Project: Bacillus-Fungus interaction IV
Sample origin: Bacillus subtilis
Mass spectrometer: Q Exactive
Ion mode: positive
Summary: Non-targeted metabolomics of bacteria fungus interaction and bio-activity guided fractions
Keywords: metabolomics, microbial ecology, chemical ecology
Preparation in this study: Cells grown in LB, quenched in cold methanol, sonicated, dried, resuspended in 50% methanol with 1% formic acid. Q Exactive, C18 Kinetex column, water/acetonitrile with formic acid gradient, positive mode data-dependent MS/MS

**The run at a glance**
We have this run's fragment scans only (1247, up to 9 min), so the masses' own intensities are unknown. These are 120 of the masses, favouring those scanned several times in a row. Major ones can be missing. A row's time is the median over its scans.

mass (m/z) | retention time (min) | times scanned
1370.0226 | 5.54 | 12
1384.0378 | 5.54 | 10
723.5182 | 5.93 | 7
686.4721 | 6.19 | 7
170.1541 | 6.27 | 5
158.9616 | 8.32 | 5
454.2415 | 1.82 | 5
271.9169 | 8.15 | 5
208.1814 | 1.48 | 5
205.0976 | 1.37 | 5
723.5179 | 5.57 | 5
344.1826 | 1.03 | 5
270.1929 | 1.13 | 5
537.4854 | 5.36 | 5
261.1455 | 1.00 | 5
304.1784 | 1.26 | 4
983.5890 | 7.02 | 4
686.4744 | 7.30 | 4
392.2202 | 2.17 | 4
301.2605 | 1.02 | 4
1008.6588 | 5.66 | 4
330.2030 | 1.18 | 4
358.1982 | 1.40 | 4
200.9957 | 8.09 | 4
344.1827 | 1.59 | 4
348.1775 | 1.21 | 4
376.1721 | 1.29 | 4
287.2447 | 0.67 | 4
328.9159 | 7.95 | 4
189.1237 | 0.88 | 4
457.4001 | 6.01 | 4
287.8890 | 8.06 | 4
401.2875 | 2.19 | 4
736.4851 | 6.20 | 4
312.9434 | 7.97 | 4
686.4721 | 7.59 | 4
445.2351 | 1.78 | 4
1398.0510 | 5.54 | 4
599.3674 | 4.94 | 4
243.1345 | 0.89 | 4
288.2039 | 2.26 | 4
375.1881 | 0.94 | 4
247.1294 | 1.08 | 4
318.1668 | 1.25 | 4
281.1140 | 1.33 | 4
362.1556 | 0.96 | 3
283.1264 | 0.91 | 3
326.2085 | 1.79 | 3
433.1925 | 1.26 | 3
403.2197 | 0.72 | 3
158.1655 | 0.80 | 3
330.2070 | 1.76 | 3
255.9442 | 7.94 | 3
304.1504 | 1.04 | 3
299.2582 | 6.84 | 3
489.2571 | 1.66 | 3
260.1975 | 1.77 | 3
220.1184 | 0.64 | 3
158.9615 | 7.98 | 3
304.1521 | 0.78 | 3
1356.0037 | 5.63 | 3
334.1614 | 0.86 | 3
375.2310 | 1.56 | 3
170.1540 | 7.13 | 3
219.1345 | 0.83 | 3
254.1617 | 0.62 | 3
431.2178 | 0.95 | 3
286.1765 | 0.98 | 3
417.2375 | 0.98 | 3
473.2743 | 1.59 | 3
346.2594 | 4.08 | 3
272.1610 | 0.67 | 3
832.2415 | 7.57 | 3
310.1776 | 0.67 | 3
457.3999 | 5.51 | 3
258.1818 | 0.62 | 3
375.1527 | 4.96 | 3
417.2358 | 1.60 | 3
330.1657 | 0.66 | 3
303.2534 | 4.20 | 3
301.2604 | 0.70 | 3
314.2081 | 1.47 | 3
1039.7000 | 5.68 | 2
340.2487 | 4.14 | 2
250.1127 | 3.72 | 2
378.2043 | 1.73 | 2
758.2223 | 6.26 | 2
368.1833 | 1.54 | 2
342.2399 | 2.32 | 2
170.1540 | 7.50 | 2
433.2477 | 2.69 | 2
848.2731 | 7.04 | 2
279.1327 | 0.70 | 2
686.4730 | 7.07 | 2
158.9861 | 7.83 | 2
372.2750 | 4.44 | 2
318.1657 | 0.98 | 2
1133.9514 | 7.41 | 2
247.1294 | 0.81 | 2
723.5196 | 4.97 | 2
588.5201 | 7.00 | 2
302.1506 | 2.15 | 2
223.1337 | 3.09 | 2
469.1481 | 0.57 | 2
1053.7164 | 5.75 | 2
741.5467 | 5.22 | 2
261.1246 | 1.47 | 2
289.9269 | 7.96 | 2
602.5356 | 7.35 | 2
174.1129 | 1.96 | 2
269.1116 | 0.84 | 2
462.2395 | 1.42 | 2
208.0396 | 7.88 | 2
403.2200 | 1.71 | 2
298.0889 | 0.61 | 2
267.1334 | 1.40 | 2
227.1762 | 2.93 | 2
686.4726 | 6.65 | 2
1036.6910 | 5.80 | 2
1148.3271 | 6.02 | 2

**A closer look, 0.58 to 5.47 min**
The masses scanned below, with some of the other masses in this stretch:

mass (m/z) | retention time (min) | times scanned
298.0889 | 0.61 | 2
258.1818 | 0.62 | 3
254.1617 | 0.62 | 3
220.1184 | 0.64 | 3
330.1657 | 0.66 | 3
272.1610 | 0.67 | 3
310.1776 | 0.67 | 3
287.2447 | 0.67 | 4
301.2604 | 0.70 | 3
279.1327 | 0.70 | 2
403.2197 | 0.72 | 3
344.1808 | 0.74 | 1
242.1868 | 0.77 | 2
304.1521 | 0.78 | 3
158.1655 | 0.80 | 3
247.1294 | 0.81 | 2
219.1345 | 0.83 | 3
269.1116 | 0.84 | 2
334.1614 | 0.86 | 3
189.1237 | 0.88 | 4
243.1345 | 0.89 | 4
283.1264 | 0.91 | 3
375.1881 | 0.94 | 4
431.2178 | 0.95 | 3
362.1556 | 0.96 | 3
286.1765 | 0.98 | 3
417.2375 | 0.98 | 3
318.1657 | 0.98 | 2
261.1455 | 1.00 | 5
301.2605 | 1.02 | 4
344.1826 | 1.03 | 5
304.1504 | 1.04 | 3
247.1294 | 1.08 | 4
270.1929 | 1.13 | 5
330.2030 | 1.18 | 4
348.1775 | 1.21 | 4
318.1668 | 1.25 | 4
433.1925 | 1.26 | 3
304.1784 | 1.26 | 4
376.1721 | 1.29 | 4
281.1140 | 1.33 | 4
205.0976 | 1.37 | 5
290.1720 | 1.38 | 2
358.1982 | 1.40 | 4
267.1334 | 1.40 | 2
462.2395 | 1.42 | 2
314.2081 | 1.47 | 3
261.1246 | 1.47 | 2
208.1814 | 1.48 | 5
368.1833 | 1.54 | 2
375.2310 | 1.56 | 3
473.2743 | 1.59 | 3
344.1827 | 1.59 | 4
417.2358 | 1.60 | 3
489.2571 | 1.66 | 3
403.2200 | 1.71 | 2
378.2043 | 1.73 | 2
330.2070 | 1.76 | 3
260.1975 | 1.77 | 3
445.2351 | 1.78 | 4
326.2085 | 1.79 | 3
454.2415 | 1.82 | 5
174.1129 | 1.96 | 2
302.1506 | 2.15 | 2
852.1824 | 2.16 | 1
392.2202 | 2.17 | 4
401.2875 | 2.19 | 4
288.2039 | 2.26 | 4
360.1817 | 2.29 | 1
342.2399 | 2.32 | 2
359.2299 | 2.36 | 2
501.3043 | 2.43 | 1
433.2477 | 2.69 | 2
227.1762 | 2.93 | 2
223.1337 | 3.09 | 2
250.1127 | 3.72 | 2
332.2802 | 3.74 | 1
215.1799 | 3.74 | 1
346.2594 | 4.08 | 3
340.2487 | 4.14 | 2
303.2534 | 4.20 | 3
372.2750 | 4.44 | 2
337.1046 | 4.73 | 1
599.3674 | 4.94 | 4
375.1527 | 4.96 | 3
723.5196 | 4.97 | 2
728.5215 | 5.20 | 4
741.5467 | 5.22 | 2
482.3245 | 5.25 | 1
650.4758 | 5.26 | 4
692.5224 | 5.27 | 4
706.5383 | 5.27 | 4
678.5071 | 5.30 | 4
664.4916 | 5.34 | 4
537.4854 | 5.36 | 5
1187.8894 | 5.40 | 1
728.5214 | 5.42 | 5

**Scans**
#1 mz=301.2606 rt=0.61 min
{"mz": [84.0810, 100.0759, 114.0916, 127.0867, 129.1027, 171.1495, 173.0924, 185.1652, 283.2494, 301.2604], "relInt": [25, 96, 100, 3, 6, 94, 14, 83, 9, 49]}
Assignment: Likely formula C15H32N4O2 ([M+H]+, ion C15H33N4O2+). (p = 0.99).
Candidates for C15H32N4O2 [M+H]+, with the chance of each: CC(=O)NCCCCNCCCCNCCCNC(C)=O (in silico): 7% | CCC(=O)NCCCNCCCCNCCCNC(C)=O (in silico): 5% | something else: 88%
Peak formulas, by exact mass: 301.2604: C15H33N4O2+ (precursor) | 283.2494: C15H31N4O+ loss of H2O | 185.1652: C10H21N2O+ loss of C5H12N2O | 171.1495: C9H19N2O+ loss of C6H14N2O | 129.1027: C6H13N2O+ loss of C9H20N2O | 114.0916: C6H12NO+ loss of C9H21N3O | 100.0759: C5H10NO+ | 84.0810: C5H10N+

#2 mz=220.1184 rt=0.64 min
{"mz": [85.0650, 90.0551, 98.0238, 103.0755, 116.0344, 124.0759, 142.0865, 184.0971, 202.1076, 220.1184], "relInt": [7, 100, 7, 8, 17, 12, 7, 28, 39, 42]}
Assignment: Putatively pantothenic acid (C9H17NO5, [M+H]+): CC(C)(CO)C(O)C(=O)NCCC(=O)O. Compound class: Organic oxygen compounds > Organooxygen compounds.
Peak formulas, by exact mass: 220.1184: C9H18NO5+ (precursor) | 202.1076: C9H16NO4+ loss of H2O | 184.0971: C9H14NO3+ loss of 2 H2O | 142.0865: C7H12NO2+ loss of C2H6O3 | 124.0759: C7H10NO+ | 116.0344: C4H6NO3+ (*C(=O)NCCC(=O)O) | 103.0755: C5H11O2+ (*C(O)C(C)(C)CO) | 98.0238: C4H4NO2+ | 90.0551: C3H8NO2+ loss of C6H10O3 | 85.0650: C5H9O+ loss of C4H9NO4

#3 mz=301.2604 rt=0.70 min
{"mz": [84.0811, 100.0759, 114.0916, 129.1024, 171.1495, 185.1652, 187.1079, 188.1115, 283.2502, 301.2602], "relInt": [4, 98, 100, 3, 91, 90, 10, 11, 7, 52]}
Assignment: Likely formula C15H32N4O2 ([M+H]+, ion C15H33N4O2+). (p = 0.99).
Candidates for C15H32N4O2 [M+H]+, with the chance of each: CC(=O)NCCCCNCCCCNCCCNC(C)=O (in silico): 7% | CCC(=O)NCCCNCCCCNCCCNC(C)=O (in silico): 5% | something else: 88%
Peak formulas, by exact mass: 301.2602: C15H33N4O2+ (precursor) | 283.2502: C15H31N4O+ loss of H2O | 185.1652: C10H21N2O+ loss of C5H12N2O | 171.1495: C9H19N2O+ loss of C6H14N2O | 114.0916: C6H12NO+ loss of C9H21N3O | 100.0759: C5H10NO+ | 84.0811: C5H10N+

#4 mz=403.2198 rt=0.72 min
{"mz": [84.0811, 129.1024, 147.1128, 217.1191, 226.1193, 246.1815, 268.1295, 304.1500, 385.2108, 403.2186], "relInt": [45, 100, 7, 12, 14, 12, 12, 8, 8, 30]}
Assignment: Likely formula C17H30N4O7 ([M+H]+, ion C17H31N4O7+). (p = 0.99). Class: Polypeptides.
Candidates for C17H30N4O7 [M+H]+, with the chance of each: CC(=O)NC(CC(=O)O)C(=O)NC(CCCCN)C(=O)NC(C(=O)O)C(C)C (in silico): 16% | something else: 84%
Peak formulas, by exact mass: 403.2186: C17H31N4O7+ (precursor) | 385.2108: C17H29N4O6+ loss of H2O | 304.1500: C12H22N3O6+ loss of C5H9NO | 268.1295: C12H18N3O4+ loss of C5H13NO3 | 246.1815: C11H24N3O3+ loss of C6H7NO4 | 226.1193: C10H16N3O3+ loss of C7H15NO4 | 217.1191: C9H17N2O4+ loss of C8H14N2O3 | 147.1128: C6H15N2O2+ | 129.1024: C6H13N2O+ | 84.0811: C5H10N+

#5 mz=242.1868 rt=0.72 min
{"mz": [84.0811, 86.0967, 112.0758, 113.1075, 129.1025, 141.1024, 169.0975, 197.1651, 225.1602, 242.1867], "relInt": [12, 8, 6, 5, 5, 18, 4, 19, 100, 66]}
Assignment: Likely formula C12H23N3O2 ([M+H]+, ion C12H24N3O2+). (p = 0.74).
Candidates for C12H23N3O2 [M+H]+, with the chance of each: 3-(4-aminobutyl)-6-(2-methylpropyl)piperazine-2,5-dione, CC(C)CC1NC(=O)C(CCCCN)NC1=O: 40% | 3-(4-aminobutyl)-6-[(2S)-butan-2-yl]piperazine-2,5-dione, CCC(C)C1NC(=O)C(CCCCN)NC1=O (in silico): 10% | something else: 50%
Peak formulas, by exact mass: 242.1867: C12H24N3O2+ (precursor) | 225.1602: C12H21N2O2+ loss of NH3 | 197.1651: C11H21N2O+ loss of CH3NO | 169.0975: C8H13N2O2+ loss of C4H11N | 141.1024: C7H13N2O+ loss of C5H11NO | 129.1025: C6H13N2O+ loss of C6H11NO | 113.1075: C6H13N2+ loss of C6H11NO2 | 112.0758: C6H10NO+ loss of C6H14N2O | 86.0967: C5H12N+ loss of C7H12N2O2 | 84.0811: C5H10N+ loss of C7H14N2O2

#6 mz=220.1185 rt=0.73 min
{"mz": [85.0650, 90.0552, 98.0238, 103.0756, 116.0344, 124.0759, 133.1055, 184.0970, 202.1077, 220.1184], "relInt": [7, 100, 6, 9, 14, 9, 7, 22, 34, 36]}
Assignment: C9H17NO5, seen as [M+H]+. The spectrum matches pantothenic acid, CC(C)(CO)C(O)C(=O)NCCC(=O)O (MSI level 2). Belongs to Organic oxygen compounds / Organooxygen compounds.
Peak formulas, by exact mass: 220.1184: C9H18NO5+ (precursor) | 202.1077: C9H16NO4+ loss of H2O | 184.0970: C9H14NO3+ loss of 2 H2O | 124.0759: C7H10NO+ | 116.0344: C4H6NO3+ (*C(=O)NCCC(=O)O) | 103.0756: C5H11O2+ (*C(O)C(C)(C)CO) | 98.0238: C4H4NO2+ | 90.0552: C3H8NO2+ loss of C6H10O3 | 85.0650: C5H9O+ loss of C4H9NO4

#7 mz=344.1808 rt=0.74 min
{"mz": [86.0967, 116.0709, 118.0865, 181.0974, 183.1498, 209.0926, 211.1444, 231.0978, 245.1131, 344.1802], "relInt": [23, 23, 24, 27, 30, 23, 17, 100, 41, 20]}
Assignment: Likely formula C15H25N3O6 ([M+H]+, ion C15H26N3O6+). (p = 0.97).
Peak formulas, by exact mass: 344.1802: C15H26N3O6+ (precursor) | 245.1131: C10H17N2O5+ loss of C5H9NO | 231.0978: C9H15N2O5+ loss of C6H11NO | 211.1444: C11H19N2O2+ loss of C4H7NO4 | 209.0926: C10H13N2O3+ loss of C5H13NO3 | 183.1498: C10H19N2O+ loss of C5H7NO5 | 181.0974: C9H13N2O2+ loss of C6H13NO4 | 118.0865: C5H12NO2+ | 116.0709: C5H10NO2+ | 86.0967: C5H12N+

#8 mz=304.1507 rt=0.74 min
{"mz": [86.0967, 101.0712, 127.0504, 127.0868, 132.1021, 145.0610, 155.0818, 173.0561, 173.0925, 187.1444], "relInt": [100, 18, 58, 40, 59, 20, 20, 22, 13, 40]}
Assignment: Likely formula C12H21N3O6 ([M+H]+, ion C12H22N3O6+). (p = 0.95).
Candidates for C12H21N3O6 [M+H]+, with the chance of each: Gly-Asp-Leu, CC(C)CC(NC(=O)C(CC(=O)O)NC(=O)CN)C(=O)O: 11% | Gly-Asp-Ile, CCC(C)C(NC(=O)C(CC(=O)O)NC(=O)CN)C(=O)O: 11% | something else: 78%
Peak formulas, by exact mass: 187.1444: C9H19N2O2+ loss of C3H3NO4 | 173.0925: C7H13N2O3+ loss of C5H9NO3 | 173.0561: C6H9N2O4+ loss of C6H13NO2 | 155.0818: C7H11N2O2+ loss of C5H11NO4 | 145.0610: C5H9N2O3+ loss of C7H13NO3 | 132.1021: C6H14NO2+ loss of C6H8N2O4 | 127.0868: C6H11N2O+ loss of C6H11NO5 | 127.0504: C5H7N2O2+ loss of C7H15NO4 | 101.0712: C4H9N2O+ | 86.0967: C5H12N+

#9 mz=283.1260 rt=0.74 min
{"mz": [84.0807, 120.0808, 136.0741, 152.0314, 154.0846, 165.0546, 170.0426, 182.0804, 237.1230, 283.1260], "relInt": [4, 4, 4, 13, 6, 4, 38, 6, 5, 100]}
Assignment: Likely formula C11H20N2O5 ([M+Na]+, ion C11H20N2NaO5+). (p = 0.95). Class: Carboxylic acids and derivatives.
Candidates for C11H20N2O5 [M+Na]+, with the chance of each: gamma-Glutamylleucine, CC(C)CC(NC(=O)CCC(N)C(=O)O)C(=O)O: 13% | gamma-Glu-Ile, CCC(C)C(NC(=O)CCC(N)C(=O)O)C(=O)O: 5% | Leu-Glu, CC(C)CC(N)C(=O)NC(CCC(=O)O)C(=O)O: 4% | Glu-Leu, CC(C)CC(NC(=O)C(N)CCC(=O)O)C(=O)O: 3% | something else: 75%
Peak formulas, by exact mass: 283.1260: C11H20N2NaO5+ (precursor) | 170.0426: C5H9NNaO4+ loss of C6H11NO | 165.0546: C9H9O3+ | 154.0846: C6H13NNaO2+ loss of C5H7NO3 | 152.0314: C5H7NNaO3+ loss of C6H13NO2 | 136.0741: C6H11NNaO+ loss of C5H9NO4 | 120.0808: C8H10N+ | 84.0807: C5H10N+ loss of C6H10NNaO5

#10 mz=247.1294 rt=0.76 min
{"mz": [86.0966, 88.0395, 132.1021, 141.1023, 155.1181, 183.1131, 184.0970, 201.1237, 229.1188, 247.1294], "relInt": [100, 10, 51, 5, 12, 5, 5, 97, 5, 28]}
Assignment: Ion formula C10H19N2O5+; adduct and structure open. (p = 1.00).
Peak formulas, by exact mass: 247.1294: C10H19N2O5+ (precursor) | 229.1188: C10H17N2O4+ loss of H2O | 201.1237: C9H17N2O3+ loss of CH2O2 | 184.0970: C9H14NO3+ loss of CH5NO2 | 183.1131: C9H15N2O2+ loss of CH2O2 + H2O | 155.1181: C8H15N2O+ loss of C2H4O4 | 141.1023: C7H13N2O+ loss of C3H6O4 | 132.1021: C6H14NO2+ loss of C4H5NO3 | 88.0395: C3H6NO2+ loss of C7H13NO3 | 86.0966: C5H12N+ loss of C5H7NO5

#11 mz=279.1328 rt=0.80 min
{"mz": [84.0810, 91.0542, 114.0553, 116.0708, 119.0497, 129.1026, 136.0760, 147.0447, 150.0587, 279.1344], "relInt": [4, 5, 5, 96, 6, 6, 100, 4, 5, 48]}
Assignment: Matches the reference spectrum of tyrosyl-proline. Formula C14H18N2O4, ion [M+H]+, structure c1cc(CC(N)C(=O)N2CCCC2C(=O)O)ccc1O. Class: Organic acids and derivatives > Carboxylic acids and derivatives.
Peak formulas, by exact mass: 279.1344: C14H19N2O4+ (precursor) | 147.0447: C9H7O2+ loss of C5H12N2O2 | 136.0760: C8H10NO+ tyrosine immonium | 119.0497: C8H7O+ loss of C6H12N2O3 | 116.0708: C5H10NO2+ (*N1CCCC1C(=O)O) | 114.0553: C5H8NO2+ (*N1CCCC1C(=O)O) | 91.0542: C7H7+ benzyl/tropylium

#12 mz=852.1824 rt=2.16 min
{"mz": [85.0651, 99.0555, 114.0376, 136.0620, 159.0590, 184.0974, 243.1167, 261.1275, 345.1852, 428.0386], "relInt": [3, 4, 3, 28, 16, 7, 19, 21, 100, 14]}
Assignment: Likely formula C26H44N7O17P3S ([M+H]+, ion C26H45N7O17P3S+). (p = 0.97). Class: Fatty Acyls.
Candidates for C26H44N7O17P3S [M+H]+, with the chance of each: isovaleryl-coenzyme A, CC(C)CC(=O)SCCNC(=O)CCNC(=O)C(O)C(C)(C)COP(=O)(O)OP(=O)(O)OCC1OC(n2cnc3c(N)ncnc32)C(O)C1OP(=O)(O)O: 29% | pentanoyl-CoA, CCCCC(=O)SCCNC(=O)CCNC(=O)C(O)C(C)(C)COP(=O)(O)OP(=O)(O)OCC1OC(n2cnc3c(N)ncnc32)C(O)C1OP(=O)(O)O: 14% | methylbutanoyl-CoA, CCC(C)C(=O)SCCNC(=O)CCNC(=O)C(O)C(C)(C)COP(=O)(O)OP(=O)(O)OCC1OC(n2cnc3c(N)ncnc32)C(O)C1OP(=O)(O)O: 11% | Pivalyl-Coenzyme A, CC(C)(C)C(=O)SCCNC(=O)CCNC(=O)C(O)C(C)(C)COP(=O)(O)OP(=O)(O)OCC1OC(n2cnc3c(N)ncnc32)C(O)C1OP(=O)(O)O: 3% | something else: 43%
Peak formulas, by exact mass: 159.0590: C6H11N2OS+ | 136.0620: C5H6N5+ | 99.0555: C4H7N2O+

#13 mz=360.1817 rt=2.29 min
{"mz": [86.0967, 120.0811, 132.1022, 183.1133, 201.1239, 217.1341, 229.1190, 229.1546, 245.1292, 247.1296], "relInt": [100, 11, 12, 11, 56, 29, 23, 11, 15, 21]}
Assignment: Small ions: 132.1022 C6H14NO2+, 120.0811 C8H10N+, 86.0967 C5H12N+.

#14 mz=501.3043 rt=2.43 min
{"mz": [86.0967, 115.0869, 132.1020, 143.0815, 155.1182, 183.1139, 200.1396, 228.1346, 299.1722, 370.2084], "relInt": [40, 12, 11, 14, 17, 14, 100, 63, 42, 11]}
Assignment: Tentative composition C22H41N6O7+. This ion alone may not settle the call. (p = 0.57).
Peak formulas, by exact mass: 370.2084: C16H28N5O5+ loss of C6H13NO2 | 299.1722: C13H23N4O4+ | 228.1346: C10H18N3O3+ | 200.1396: C9H18N3O2+ | 183.1139: C9H15N2O2+ | 155.1182: C8H15N2O+ | 143.0815: C6H11N2O2+ | 132.1020: C6H14NO2+ | 115.0869: C5H11N2O+ | 86.0967: C5H12N+

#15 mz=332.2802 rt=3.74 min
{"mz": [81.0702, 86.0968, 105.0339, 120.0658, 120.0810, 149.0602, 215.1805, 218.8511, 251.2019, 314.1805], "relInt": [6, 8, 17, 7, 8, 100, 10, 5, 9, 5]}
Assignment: Ranked ion formulas (unconfirmed): C18H38NO4+ 0.89. Assuming C18H38NO4+: assigned ions: 251.2019 C16H27O2+, 215.1805 C16H23+, 105.0339 C7H5O+, 81.0702 C6H9+.

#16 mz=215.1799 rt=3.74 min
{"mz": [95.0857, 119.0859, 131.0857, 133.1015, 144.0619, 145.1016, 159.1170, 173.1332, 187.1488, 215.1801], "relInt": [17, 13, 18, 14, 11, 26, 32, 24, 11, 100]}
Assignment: Neutral losses: C2H4 to 187.1488, C3H6 to 173.1332, C4H8 to 159.1170. Small ions: 173.1332 C13H17+, 159.1170 C12H15+, 145.1016 C11H13+, 133.1015 C10H13+, 131.0857 C10H11+, 119.0859 C9H11+, 95.0857 C7H11+.

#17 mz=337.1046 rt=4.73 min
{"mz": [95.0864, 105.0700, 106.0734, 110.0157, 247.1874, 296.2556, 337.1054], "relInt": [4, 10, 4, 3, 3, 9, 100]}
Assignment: Likely formula C18H18O5 ([M+Na]+, ion C18H18NaO5+). (p = 0.87).
Peak formulas, by exact mass: 337.1054: C18H18NaO5+ (precursor) | 105.0700: C8H9+ | 95.0864: C7H11+

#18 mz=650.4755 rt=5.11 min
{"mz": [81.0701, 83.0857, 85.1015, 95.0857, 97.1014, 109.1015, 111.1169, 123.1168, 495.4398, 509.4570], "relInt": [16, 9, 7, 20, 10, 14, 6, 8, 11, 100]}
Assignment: Level 3: PE 29:0 | C34H68NO8P | [M+H]+.
Peak formulas, by exact mass: 509.4570: C32H61O4+ loss of C2H8NO4P | 495.4398: C31H59O4+ loss of C3H10NO4P | 123.1168: C9H15+ | 111.1169: C8H15+ | 109.1015: C8H13+ | 97.1014: C7H13+ | 95.0857: C7H11+ | 85.1015: C6H13+ | 83.0857: C6H11+ | 81.0701: C6H9+

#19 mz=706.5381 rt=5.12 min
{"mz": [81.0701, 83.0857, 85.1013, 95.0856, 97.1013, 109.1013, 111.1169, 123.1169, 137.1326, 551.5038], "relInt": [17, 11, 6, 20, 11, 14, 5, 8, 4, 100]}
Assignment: Ion formula C38H77NO8P+; adduct and structure open. (p = 1.00). Class: Glycerophospholipids.
Peak formulas, by exact mass: 551.5038: C35H67O4+ loss of C3H10NO4P | 123.1169: C9H15+ | 111.1169: C8H15+ | 109.1013: C8H13+ | 97.1013: C7H13+ | 95.0856: C7H11+ | 85.1013: C6H13+ | 83.0857: C6H11+ | 81.0701: C6H9+

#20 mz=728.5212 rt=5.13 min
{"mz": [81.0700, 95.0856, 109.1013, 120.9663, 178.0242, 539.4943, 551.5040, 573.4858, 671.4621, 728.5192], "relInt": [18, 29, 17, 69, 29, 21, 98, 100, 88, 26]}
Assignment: Likely formula C38H76NO8P ([M+Na]+, ion C38H76NNaO8P+). (p = 0.97). Class: Glycerophospholipids.
Candidates for C38H76NO8P [M+Na]+, with the chance of each: PE-NMe(16:0/16:0), CCCCCCCCCCCCCCCC(=O)OCC(COP(=O)(O)OCCNC)OC(=O)CCCCCCCCCCCCCCC: 7% | CCCCCCCCCCCCCCCCC(=O)OCC(COP(=O)(O)OCCNC)OC(=O)CCCCCCCCCCCCCC (in silico): 6% | CCCCCCCCCCCCCCCCC(=O)OC(COC(=O)CCCCCCCCCCCCCC)COP(=O)(O)OCCNC (in silico): 3% | PE-NMe(18:0/14:0), CCCCCCCCCCCCCCCCCC(=O)OCC(COP(=O)(O)OCCNC)OC(=O)CCCCCCCCCCCCC: 3% | something else: 81%
Peak formulas, by exact mass: 728.5192: C38H76NNaO8P+ (precursor) | 671.4621: C35H69NaO8P+ loss of C3H7N | 178.0242: C3H10NNaO4P+ | 109.1013: C8H13+ | 95.0856: C7H11+ | 81.0700: C6H9+

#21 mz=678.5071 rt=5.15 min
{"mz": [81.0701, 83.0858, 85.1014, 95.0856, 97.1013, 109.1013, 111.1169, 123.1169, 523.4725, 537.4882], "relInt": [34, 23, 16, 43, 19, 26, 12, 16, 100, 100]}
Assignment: Lipid: PE 31:0 (C36H72NO8P, [M+H]+).
Peak formulas, by exact mass: 537.4882: C34H65O4+ loss of C2H8NO4P | 523.4725: C33H63O4+ loss of C3H10NO4P | 123.1169: C9H15+ | 111.1169: C8H15+ | 109.1013: C8H13+ | 97.1013: C7H13+ | 95.0856: C7H11+ | 85.1014: C6H13+ | 83.0858: C6H11+ | 81.0701: C6H9+

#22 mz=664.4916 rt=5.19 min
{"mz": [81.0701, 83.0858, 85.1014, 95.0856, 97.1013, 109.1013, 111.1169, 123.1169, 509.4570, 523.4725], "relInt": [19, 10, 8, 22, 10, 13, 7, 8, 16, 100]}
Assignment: phosphatidylethanolamine; PE 30:0; C35H70NO8P; [M+H]+.
Peak formulas, by exact mass: 523.4725: C33H63O4+ loss of C2H8NO4P | 509.4570: C32H61O4+ loss of C3H10NO4P | 123.1169: C9H15+ | 111.1169: C8H15+ | 109.1013: C8H13+ | 97.1013: C7H13+ | 95.0856: C7H11+ | 85.1014: C6H13+ | 83.0858: C6H11+ | 81.0701: C6H9+

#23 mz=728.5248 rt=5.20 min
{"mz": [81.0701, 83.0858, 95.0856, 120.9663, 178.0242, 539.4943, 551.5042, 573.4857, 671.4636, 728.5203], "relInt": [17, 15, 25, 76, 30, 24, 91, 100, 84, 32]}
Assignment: Likely formula C38H76NO8P ([M+Na]+, ion C38H76NNaO8P+). (p = 0.97). Class: Glycerophospholipids.
Candidates for C38H76NO8P [M+Na]+, with the chance of each: PE-NMe(16:0/16:0), CCCCCCCCCCCCCCCC(=O)OCC(COP(=O)(O)OCCNC)OC(=O)CCCCCCCCCCCCCCC: 7% | CCCCCCCCCCCCCCCCC(=O)OCC(COP(=O)(O)OCCNC)OC(=O)CCCCCCCCCCCCCC (in silico): 6% | CCCCCCCCCCCCCCCCC(=O)OC(COC(=O)CCCCCCCCCCCCCC)COP(=O)(O)OCCNC (in silico): 3% | PE-NMe(18:0/14:0), CCCCCCCCCCCCCCCCCC(=O)OCC(COP(=O)(O)OCCNC)OC(=O)CCCCCCCCCCCCC: 3% | something else: 81%
Peak formulas, by exact mass: 728.5203: C38H76NNaO8P+ (precursor) | 671.4636: C35H69NaO8P+ loss of C3H7N | 178.0242: C3H10NNaO4P+ | 95.0856: C7H11+ | 83.0858: C6H11+ | 81.0701: C6H9+

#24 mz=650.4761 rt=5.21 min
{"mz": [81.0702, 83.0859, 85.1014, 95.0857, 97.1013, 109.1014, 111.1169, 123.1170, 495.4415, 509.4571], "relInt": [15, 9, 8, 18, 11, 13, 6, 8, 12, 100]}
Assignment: Fragments are those of a phosphatidylethanolamine. Mass fits PE 29:0, C34H68NO8P, as [M+H]+.
Peak formulas, by exact mass: 509.4571: C32H61O4+ loss of C2H8NO4P | 495.4415: C31H59O4+ loss of C3H10NO4P | 123.1170: C9H15+ | 111.1169: C8H15+ | 109.1014: C8H13+ | 97.1013: C7H13+ | 95.0857: C7H11+ | 85.1014: C6H13+ | 83.0859: C6H11+ | 81.0702: C6H9+

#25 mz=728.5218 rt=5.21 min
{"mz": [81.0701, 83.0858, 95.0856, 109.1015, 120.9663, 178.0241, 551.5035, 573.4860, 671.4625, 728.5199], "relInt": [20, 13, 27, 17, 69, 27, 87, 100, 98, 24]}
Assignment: Likely formula C38H76NO8P ([M+Na]+, ion C38H76NNaO8P+). (p = 0.97). Class: Glycerophospholipids.
Candidates for C38H76NO8P [M+Na]+, with the chance of each: PE-NMe(16:0/16:0), CCCCCCCCCCCCCCCC(=O)OCC(COP(=O)(O)OCCNC)OC(=O)CCCCCCCCCCCCCCC: 7% | CCCCCCCCCCCCCCCCC(=O)OCC(COP(=O)(O)OCCNC)OC(=O)CCCCCCCCCCCCCC (in silico): 6% | CCCCCCCCCCCCCCCCC(=O)OC(COC(=O)CCCCCCCCCCCCCC)COP(=O)(O)OCCNC (in silico): 3% | PE-NMe(18:0/14:0), CCCCCCCCCCCCCCCCCC(=O)OCC(COP(=O)(O)OCCNC)OC(=O)CCCCCCCCCCCCC: 3% | something else: 81%
Peak formulas, by exact mass: 728.5199: C38H76NNaO8P+ (precursor) | 671.4625: C35H69NaO8P+ loss of C3H7N | 178.0241: C3H10NNaO4P+ | 109.1015: C8H13+ | 95.0856: C7H11+ | 83.0858: C6H11+ | 81.0701: C6H9+

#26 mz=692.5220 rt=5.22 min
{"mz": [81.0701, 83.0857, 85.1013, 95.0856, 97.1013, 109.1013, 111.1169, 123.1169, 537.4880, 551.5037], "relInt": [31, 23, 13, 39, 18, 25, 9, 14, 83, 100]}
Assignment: phosphatidylethanolamine; PE 32:0; C37H74NO8P; [M+H]+.
Peak formulas, by exact mass: 551.5037: C35H67O4+ loss of C2H8NO4P | 537.4880: C34H65O4+ loss of C3H10NO4P | 123.1169: C9H15+ | 111.1169: C8H15+ | 109.1013: C8H13+ | 97.1013: C7H13+ | 95.0856: C7H11+ | 85.1013: C6H13+ | 83.0857: C6H11+ | 81.0701: C6H9+

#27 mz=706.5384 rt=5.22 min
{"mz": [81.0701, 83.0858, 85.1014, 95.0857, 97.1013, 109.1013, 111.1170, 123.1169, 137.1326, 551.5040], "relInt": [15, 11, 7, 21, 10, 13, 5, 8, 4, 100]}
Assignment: Ion formula C38H77NO8P+; adduct and structure open. (p = 1.00). Class: Glycerophospholipids.
Peak formulas, by exact mass: 551.5040: C35H67O4+ loss of C3H10NO4P | 137.1326: C10H17+ | 123.1169: C9H15+ | 111.1170: C8H15+ | 109.1013: C8H13+ | 97.1013: C7H13+ | 95.0857: C7H11+ | 85.1014: C6H13+ | 83.0858: C6H11+ | 81.0701: C6H9+

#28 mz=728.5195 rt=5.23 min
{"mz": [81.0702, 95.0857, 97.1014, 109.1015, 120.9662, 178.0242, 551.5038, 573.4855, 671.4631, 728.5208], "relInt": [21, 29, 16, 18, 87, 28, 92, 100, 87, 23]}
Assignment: Likely formula C38H76NO8P ([M+Na]+, ion C38H76NNaO8P+). (p = 0.97). Class: Glycerophospholipids.
Candidates for C38H76NO8P [M+Na]+, with the chance of each: PE-NMe(16:0/16:0), CCCCCCCCCCCCCCCC(=O)OCC(COP(=O)(O)OCCNC)OC(=O)CCCCCCCCCCCCCCC: 7% | CCCCCCCCCCCCCCCCC(=O)OCC(COP(=O)(O)OCCNC)OC(=O)CCCCCCCCCCCCCC (in silico): 6% | CCCCCCCCCCCCCCCCC(=O)OC(COC(=O)CCCCCCCCCCCCCC)COP(=O)(O)OCCNC (in silico): 3% | PE-NMe(18:0/14:0), CCCCCCCCCCCCCCCCCC(=O)OCC(COP(=O)(O)OCCNC)OC(=O)CCCCCCCCCCCCC: 3% | something else: 81%
Peak formulas, by exact mass: 728.5208: C38H76NNaO8P+ (precursor) | 671.4631: C35H69NaO8P+ loss of C3H7N | 178.0242: C3H10NNaO4P+ | 109.1015: C8H13+ | 97.1014: C7H13+ | 95.0857: C7H11+ | 81.0702: C6H9+

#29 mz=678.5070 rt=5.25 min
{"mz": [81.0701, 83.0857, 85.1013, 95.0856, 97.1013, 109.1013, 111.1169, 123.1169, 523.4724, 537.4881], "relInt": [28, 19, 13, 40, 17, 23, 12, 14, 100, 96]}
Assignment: [M+H]+ of PE 31:0, C36H72NO8P (rule-based lipid annotation).
Peak formulas, by exact mass: 537.4881: C34H65O4+ loss of C2H8NO4P | 523.4724: C33H63O4+ loss of C3H10NO4P | 123.1169: C9H15+ | 111.1169: C8H15+ | 109.1013: C8H13+ | 97.1013: C7H13+ | 95.0856: C7H11+ | 85.1013: C6H13+ | 83.0857: C6H11+ | 81.0701: C6H9+

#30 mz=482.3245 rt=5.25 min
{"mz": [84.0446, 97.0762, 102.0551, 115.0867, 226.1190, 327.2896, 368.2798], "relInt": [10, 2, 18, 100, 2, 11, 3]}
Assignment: Ranked ion formulas (unconfirmed): C25H44N3O6+ 0.15. Small ions: 115.0867 C5H11N2O+, 102.0551 C4H8NO2+, 84.0446 C4H6NO+.

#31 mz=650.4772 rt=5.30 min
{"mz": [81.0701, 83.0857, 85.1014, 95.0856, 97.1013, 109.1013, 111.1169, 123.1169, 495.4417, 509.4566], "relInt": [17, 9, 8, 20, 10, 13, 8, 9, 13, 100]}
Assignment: Level 3: PE 29:0 | C34H68NO8P | [M+H]+.
Peak formulas, by exact mass: 509.4566: C32H61O4+ loss of C2H8NO4P | 495.4417: C31H59O4+ loss of C3H10NO4P | 123.1169: C9H15+ | 111.1169: C8H15+ | 109.1013: C8H13+ | 97.1013: C7H13+ | 95.0856: C7H11+ | 85.1014: C6H13+ | 83.0857: C6H11+ | 81.0701: C6H9+

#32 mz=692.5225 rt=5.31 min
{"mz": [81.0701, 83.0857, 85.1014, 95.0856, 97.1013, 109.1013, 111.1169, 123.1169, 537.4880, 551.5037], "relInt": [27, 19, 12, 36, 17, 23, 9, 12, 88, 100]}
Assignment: phosphatidylethanolamine; PE 32:0; C37H74NO8P; [M+H]+.
Peak formulas, by exact mass: 551.5037: C35H67O4+ loss of C2H8NO4P | 537.4880: C34H65O4+ loss of C3H10NO4P | 123.1169: C9H15+ | 111.1169: C8H15+ | 109.1013: C8H13+ | 97.1013: C7H13+ | 95.0856: C7H11+ | 85.1014: C6H13+ | 83.0857: C6H11+ | 81.0701: C6H9+

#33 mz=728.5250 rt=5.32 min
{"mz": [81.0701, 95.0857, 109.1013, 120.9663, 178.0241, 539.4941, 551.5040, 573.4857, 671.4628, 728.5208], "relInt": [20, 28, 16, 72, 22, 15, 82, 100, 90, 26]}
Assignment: Likely formula C38H76NO8P ([M+Na]+, ion C38H76NNaO8P+). (p = 0.97). Class: Glycerophospholipids.
Candidates for C38H76NO8P [M+Na]+, with the chance of each: PE-NMe(16:0/16:0), CCCCCCCCCCCCCCCC(=O)OCC(COP(=O)(O)OCCNC)OC(=O)CCCCCCCCCCCCCCC: 7% | CCCCCCCCCCCCCCCCC(=O)OCC(COP(=O)(O)OCCNC)OC(=O)CCCCCCCCCCCCCC (in silico): 6% | CCCCCCCCCCCCCCCCC(=O)OC(COC(=O)CCCCCCCCCCCCCC)COP(=O)(O)OCCNC (in silico): 3% | PE-NMe(18:0/14:0), CCCCCCCCCCCCCCCCCC(=O)OCC(COP(=O)(O)OCCNC)OC(=O)CCCCCCCCCCCCC: 3% | something else: 81%
Peak formulas, by exact mass: 728.5208: C38H76NNaO8P+ (precursor) | 671.4628: C35H69NaO8P+ loss of C3H7N | 178.0241: C3H10NNaO4P+ | 109.1013: C8H13+ | 95.0857: C7H11+ | 81.0701: C6H9+

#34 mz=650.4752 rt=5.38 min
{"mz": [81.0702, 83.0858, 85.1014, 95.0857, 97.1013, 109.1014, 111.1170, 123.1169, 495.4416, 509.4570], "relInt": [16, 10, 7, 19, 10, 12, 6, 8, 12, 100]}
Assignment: Level 3: PE 29:0 | C34H68NO8P | [M+H]+.
Peak formulas, by exact mass: 509.4570: C32H61O4+ loss of C2H8NO4P | 495.4416: C31H59O4+ loss of C3H10NO4P | 123.1169: C9H15+ | 111.1170: C8H15+ | 109.1014: C8H13+ | 97.1013: C7H13+ | 95.0857: C7H11+ | 85.1014: C6H13+ | 83.0858: C6H11+ | 81.0702: C6H9+

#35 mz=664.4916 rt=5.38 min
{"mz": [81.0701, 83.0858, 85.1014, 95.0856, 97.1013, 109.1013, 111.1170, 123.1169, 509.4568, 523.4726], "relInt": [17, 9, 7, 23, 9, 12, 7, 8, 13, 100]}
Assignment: Level 3: PE 30:0 | C35H70NO8P | [M+H]+.
Peak formulas, by exact mass: 523.4726: C33H63O4+ loss of C2H8NO4P | 509.4568: C32H61O4+ loss of C3H10NO4P | 123.1169: C9H15+ | 111.1170: C8H15+ | 109.1013: C8H13+ | 97.1013: C7H13+ | 95.0856: C7H11+ | 85.1014: C6H13+ | 83.0858: C6H11+ | 81.0701: C6H9+

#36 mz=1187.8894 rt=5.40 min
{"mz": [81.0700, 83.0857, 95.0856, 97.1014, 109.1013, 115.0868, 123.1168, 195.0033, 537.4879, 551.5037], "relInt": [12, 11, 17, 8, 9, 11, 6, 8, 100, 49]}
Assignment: Small ions: 123.1168 C9H15+, 115.0868 C5H11N2O+, 109.1013 C8H13+, 97.1014 C7H13+, 95.0856 C7H11+, 83.0857 C6H11+, 81.0700 C6H9+.

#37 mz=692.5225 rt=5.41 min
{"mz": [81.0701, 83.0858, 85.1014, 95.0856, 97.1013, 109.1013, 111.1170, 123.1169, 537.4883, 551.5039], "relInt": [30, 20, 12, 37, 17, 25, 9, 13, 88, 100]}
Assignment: Fragments are those of a phosphatidylethanolamine. Mass fits PE 32:0, C37H74NO8P, as [M+H]+.
Peak formulas, by exact mass: 551.5039: C35H67O4+ loss of C2H8NO4P | 537.4883: C34H65O4+ loss of C3H10NO4P | 123.1169: C9H15+ | 111.1170: C8H15+ | 109.1013: C8H13+ | 97.1013: C7H13+ | 95.0856: C7H11+ | 85.1014: C6H13+ | 83.0858: C6H11+ | 81.0701: C6H9+

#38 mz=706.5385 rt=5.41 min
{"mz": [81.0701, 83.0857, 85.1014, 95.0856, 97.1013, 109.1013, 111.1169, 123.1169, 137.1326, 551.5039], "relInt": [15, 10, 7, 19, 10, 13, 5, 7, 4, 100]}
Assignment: Ion formula C38H77NO8P+; adduct and structure open. (p = 1.00). Class: Glycerophospholipids.
Peak formulas, by exact mass: 551.5039: C35H67O4+ loss of C3H10NO4P | 123.1169: C9H15+ | 111.1169: C8H15+ | 109.1013: C8H13+ | 97.1013: C7H13+ | 95.0856: C7H11+ | 85.1014: C6H13+ | 83.0857: C6H11+ | 81.0701: C6H9+

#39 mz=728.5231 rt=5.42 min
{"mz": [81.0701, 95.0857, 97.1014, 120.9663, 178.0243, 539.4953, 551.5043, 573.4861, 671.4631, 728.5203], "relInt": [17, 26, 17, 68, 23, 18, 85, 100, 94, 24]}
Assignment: Likely formula C38H76NO8P ([M+Na]+, ion C38H76NNaO8P+). (p = 0.97). Class: Glycerophospholipids.
Candidates for C38H76NO8P [M+Na]+, with the chance of each: PE-NMe(16:0/16:0), CCCCCCCCCCCCCCCC(=O)OCC(COP(=O)(O)OCCNC)OC(=O)CCCCCCCCCCCCCCC: 7% | CCCCCCCCCCCCCCCCC(=O)OCC(COP(=O)(O)OCCNC)OC(=O)CCCCCCCCCCCCCC (in silico): 6% | CCCCCCCCCCCCCCCCC(=O)OC(COC(=O)CCCCCCCCCCCCCC)COP(=O)(O)OCCNC (in silico): 3% | PE-NMe(18:0/14:0), CCCCCCCCCCCCCCCCCC(=O)OCC(COP(=O)(O)OCCNC)OC(=O)CCCCCCCCCCCCC: 3% | something else: 81%
Peak formulas, by exact mass: 728.5203: C38H76NNaO8P+ (precursor) | 671.4631: C35H69NaO8P+ loss of C3H7N | 178.0243: C3H10NNaO4P+ | 97.1014: C7H13+ | 95.0857: C7H11+ | 81.0701: C6H9+

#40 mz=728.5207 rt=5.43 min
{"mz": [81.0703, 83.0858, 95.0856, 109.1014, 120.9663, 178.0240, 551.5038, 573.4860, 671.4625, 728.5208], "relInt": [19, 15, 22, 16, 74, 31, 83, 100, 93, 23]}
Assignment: Likely formula C38H76NO8P ([M+Na]+, ion C38H76NNaO8P+). (p = 0.97). Class: Glycerophospholipids.
Candidates for C38H76NO8P [M+Na]+, with the chance of each: PE-NMe(16:0/16:0), CCCCCCCCCCCCCCCC(=O)OCC(COP(=O)(O)OCCNC)OC(=O)CCCCCCCCCCCCCCC: 7% | CCCCCCCCCCCCCCCCC(=O)OCC(COP(=O)(O)OCCNC)OC(=O)CCCCCCCCCCCCCC (in silico): 6% | CCCCCCCCCCCCCCCCC(=O)OC(COC(=O)CCCCCCCCCCCCCC)COP(=O)(O)OCCNC (in silico): 3% | PE-NMe(18:0/14:0), CCCCCCCCCCCCCCCCCC(=O)OCC(COP(=O)(O)OCCNC)OC(=O)CCCCCCCCCCCCC: 3% | something else: 81%
Peak formulas, by exact mass: 728.5208: C38H76NNaO8P+ (precursor) | 671.4625: C35H69NaO8P+ loss of C3H7N | 178.0240: C3H10NNaO4P+ | 109.1014: C8H13+ | 95.0856: C7H11+ | 83.0858: C6H11+ | 81.0703: C6H9+

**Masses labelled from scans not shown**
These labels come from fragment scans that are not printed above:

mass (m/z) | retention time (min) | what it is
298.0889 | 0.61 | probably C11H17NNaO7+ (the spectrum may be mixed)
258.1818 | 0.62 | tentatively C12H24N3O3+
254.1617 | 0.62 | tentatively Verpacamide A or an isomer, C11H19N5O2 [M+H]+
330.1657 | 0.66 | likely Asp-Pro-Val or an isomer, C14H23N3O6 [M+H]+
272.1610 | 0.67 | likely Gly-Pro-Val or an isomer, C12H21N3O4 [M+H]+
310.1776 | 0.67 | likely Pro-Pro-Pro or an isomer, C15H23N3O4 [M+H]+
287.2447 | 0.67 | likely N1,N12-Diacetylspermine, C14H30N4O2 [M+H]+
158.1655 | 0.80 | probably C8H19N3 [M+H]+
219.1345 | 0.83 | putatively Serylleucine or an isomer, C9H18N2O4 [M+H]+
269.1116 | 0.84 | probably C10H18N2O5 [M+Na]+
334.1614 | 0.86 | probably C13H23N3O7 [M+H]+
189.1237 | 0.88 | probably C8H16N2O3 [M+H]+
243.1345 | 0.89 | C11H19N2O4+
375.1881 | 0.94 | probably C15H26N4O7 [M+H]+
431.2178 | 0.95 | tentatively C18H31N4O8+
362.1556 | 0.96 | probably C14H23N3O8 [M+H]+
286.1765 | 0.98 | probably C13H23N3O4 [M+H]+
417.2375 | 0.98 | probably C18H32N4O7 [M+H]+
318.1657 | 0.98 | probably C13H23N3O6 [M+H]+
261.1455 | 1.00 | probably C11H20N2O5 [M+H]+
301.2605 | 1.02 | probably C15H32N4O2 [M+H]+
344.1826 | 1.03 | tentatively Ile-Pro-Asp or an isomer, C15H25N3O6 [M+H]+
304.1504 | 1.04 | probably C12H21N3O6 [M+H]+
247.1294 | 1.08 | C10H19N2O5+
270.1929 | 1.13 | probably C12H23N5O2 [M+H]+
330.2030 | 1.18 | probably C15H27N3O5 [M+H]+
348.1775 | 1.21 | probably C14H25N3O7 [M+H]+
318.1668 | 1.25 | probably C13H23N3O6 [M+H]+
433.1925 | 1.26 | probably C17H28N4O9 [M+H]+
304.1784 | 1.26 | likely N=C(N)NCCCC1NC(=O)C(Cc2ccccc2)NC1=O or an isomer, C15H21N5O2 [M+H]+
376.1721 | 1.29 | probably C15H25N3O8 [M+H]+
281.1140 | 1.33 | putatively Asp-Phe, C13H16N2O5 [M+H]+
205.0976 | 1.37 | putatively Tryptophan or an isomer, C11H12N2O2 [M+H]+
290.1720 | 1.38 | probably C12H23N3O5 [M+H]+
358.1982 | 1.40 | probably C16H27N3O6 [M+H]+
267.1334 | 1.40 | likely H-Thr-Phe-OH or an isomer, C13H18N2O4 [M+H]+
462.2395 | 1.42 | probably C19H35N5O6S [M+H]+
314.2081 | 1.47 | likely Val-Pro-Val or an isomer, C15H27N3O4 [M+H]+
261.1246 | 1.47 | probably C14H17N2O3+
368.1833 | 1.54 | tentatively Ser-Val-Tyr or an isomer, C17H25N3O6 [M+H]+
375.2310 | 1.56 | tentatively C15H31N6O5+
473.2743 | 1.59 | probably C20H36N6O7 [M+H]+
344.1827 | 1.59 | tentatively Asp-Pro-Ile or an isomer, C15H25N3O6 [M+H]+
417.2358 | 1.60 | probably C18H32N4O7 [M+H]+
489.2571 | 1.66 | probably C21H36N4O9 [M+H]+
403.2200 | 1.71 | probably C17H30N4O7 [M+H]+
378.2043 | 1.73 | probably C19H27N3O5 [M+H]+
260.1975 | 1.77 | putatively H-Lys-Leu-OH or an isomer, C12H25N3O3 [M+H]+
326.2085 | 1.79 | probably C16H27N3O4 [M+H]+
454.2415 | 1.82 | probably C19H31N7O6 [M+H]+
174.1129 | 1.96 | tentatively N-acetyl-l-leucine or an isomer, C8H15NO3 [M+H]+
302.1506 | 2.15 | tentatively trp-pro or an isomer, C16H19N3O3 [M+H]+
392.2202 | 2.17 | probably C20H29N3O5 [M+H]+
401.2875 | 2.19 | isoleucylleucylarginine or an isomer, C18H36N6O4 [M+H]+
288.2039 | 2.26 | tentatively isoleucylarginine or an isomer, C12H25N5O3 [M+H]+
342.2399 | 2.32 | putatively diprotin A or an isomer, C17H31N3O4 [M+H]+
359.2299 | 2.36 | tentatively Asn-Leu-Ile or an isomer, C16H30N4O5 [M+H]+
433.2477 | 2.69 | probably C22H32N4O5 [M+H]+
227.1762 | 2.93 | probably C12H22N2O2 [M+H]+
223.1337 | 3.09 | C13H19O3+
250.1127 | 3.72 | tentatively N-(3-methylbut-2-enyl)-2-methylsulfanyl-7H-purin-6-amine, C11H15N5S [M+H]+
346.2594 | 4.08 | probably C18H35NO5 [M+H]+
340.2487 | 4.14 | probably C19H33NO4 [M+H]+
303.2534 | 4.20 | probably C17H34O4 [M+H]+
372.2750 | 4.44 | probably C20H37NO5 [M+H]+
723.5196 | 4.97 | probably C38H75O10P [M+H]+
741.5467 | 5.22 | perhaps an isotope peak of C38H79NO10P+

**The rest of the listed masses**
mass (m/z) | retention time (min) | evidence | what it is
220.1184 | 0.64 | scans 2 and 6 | putatively pantothenic acid, C9H17NO5 [M+H]+
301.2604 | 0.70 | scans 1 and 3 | probably C15H32N4O2 [M+H]+
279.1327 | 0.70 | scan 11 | putatively tyrosyl-proline, C14H18N2O4 [M+H]+
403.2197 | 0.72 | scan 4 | probably C17H30N4O7 [M+H]+
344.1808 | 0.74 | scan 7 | probably C15H25N3O6 [M+H]+
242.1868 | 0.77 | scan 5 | probably C12H23N3O2 [M+H]+
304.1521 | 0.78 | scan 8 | probably C12H21N3O6 [M+H]+
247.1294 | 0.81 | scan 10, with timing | probably [M+H]+ of the molecule that gives 269.1116 (C10H18N2O5)
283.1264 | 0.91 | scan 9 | probably C11H20N2O5 [M+Na]+
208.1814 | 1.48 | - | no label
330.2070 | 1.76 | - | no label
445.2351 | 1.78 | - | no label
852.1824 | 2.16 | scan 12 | probably C26H44N7O17P3S [M+H]+
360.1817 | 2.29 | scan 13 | no label
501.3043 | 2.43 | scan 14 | tentatively C22H41N6O7+
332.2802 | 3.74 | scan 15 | no label
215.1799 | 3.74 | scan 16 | no label
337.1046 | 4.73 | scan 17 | probably C18H18O5 [M+Na]+
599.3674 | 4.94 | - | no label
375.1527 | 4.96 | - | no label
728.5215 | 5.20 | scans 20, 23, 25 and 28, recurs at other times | probably C38H76NO8P [M+Na]+ (perhaps background, or a peak's tail)
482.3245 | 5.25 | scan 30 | no label
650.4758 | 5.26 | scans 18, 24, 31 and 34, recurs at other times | PE 29:0, C34H68NO8P [M+H]+ (perhaps background, or a peak's tail)
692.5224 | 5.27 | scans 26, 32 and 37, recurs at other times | PE 32:0, C37H74NO8P [M+H]+ (perhaps background, or a peak's tail)
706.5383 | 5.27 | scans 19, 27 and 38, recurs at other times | C38H77NO8P+ (perhaps background, or a peak's tail)
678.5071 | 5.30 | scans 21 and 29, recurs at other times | PE 31:0, C36H72NO8P [M+H]+ (perhaps background, or a peak's tail)
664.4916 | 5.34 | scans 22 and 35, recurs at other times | PE 30:0, C35H70NO8P [M+H]+ (perhaps background, or a peak's tail)
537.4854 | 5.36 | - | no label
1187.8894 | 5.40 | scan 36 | no label
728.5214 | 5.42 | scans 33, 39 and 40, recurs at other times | probably C38H76NO8P [M+Na]+ (perhaps background, or a peak's tail)

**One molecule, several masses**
- At 0.84 min, 2 masses probably come from one molecule, C10H18N2O5: 269.1116 [M+Na]+ and 247.1294 [M+H]+.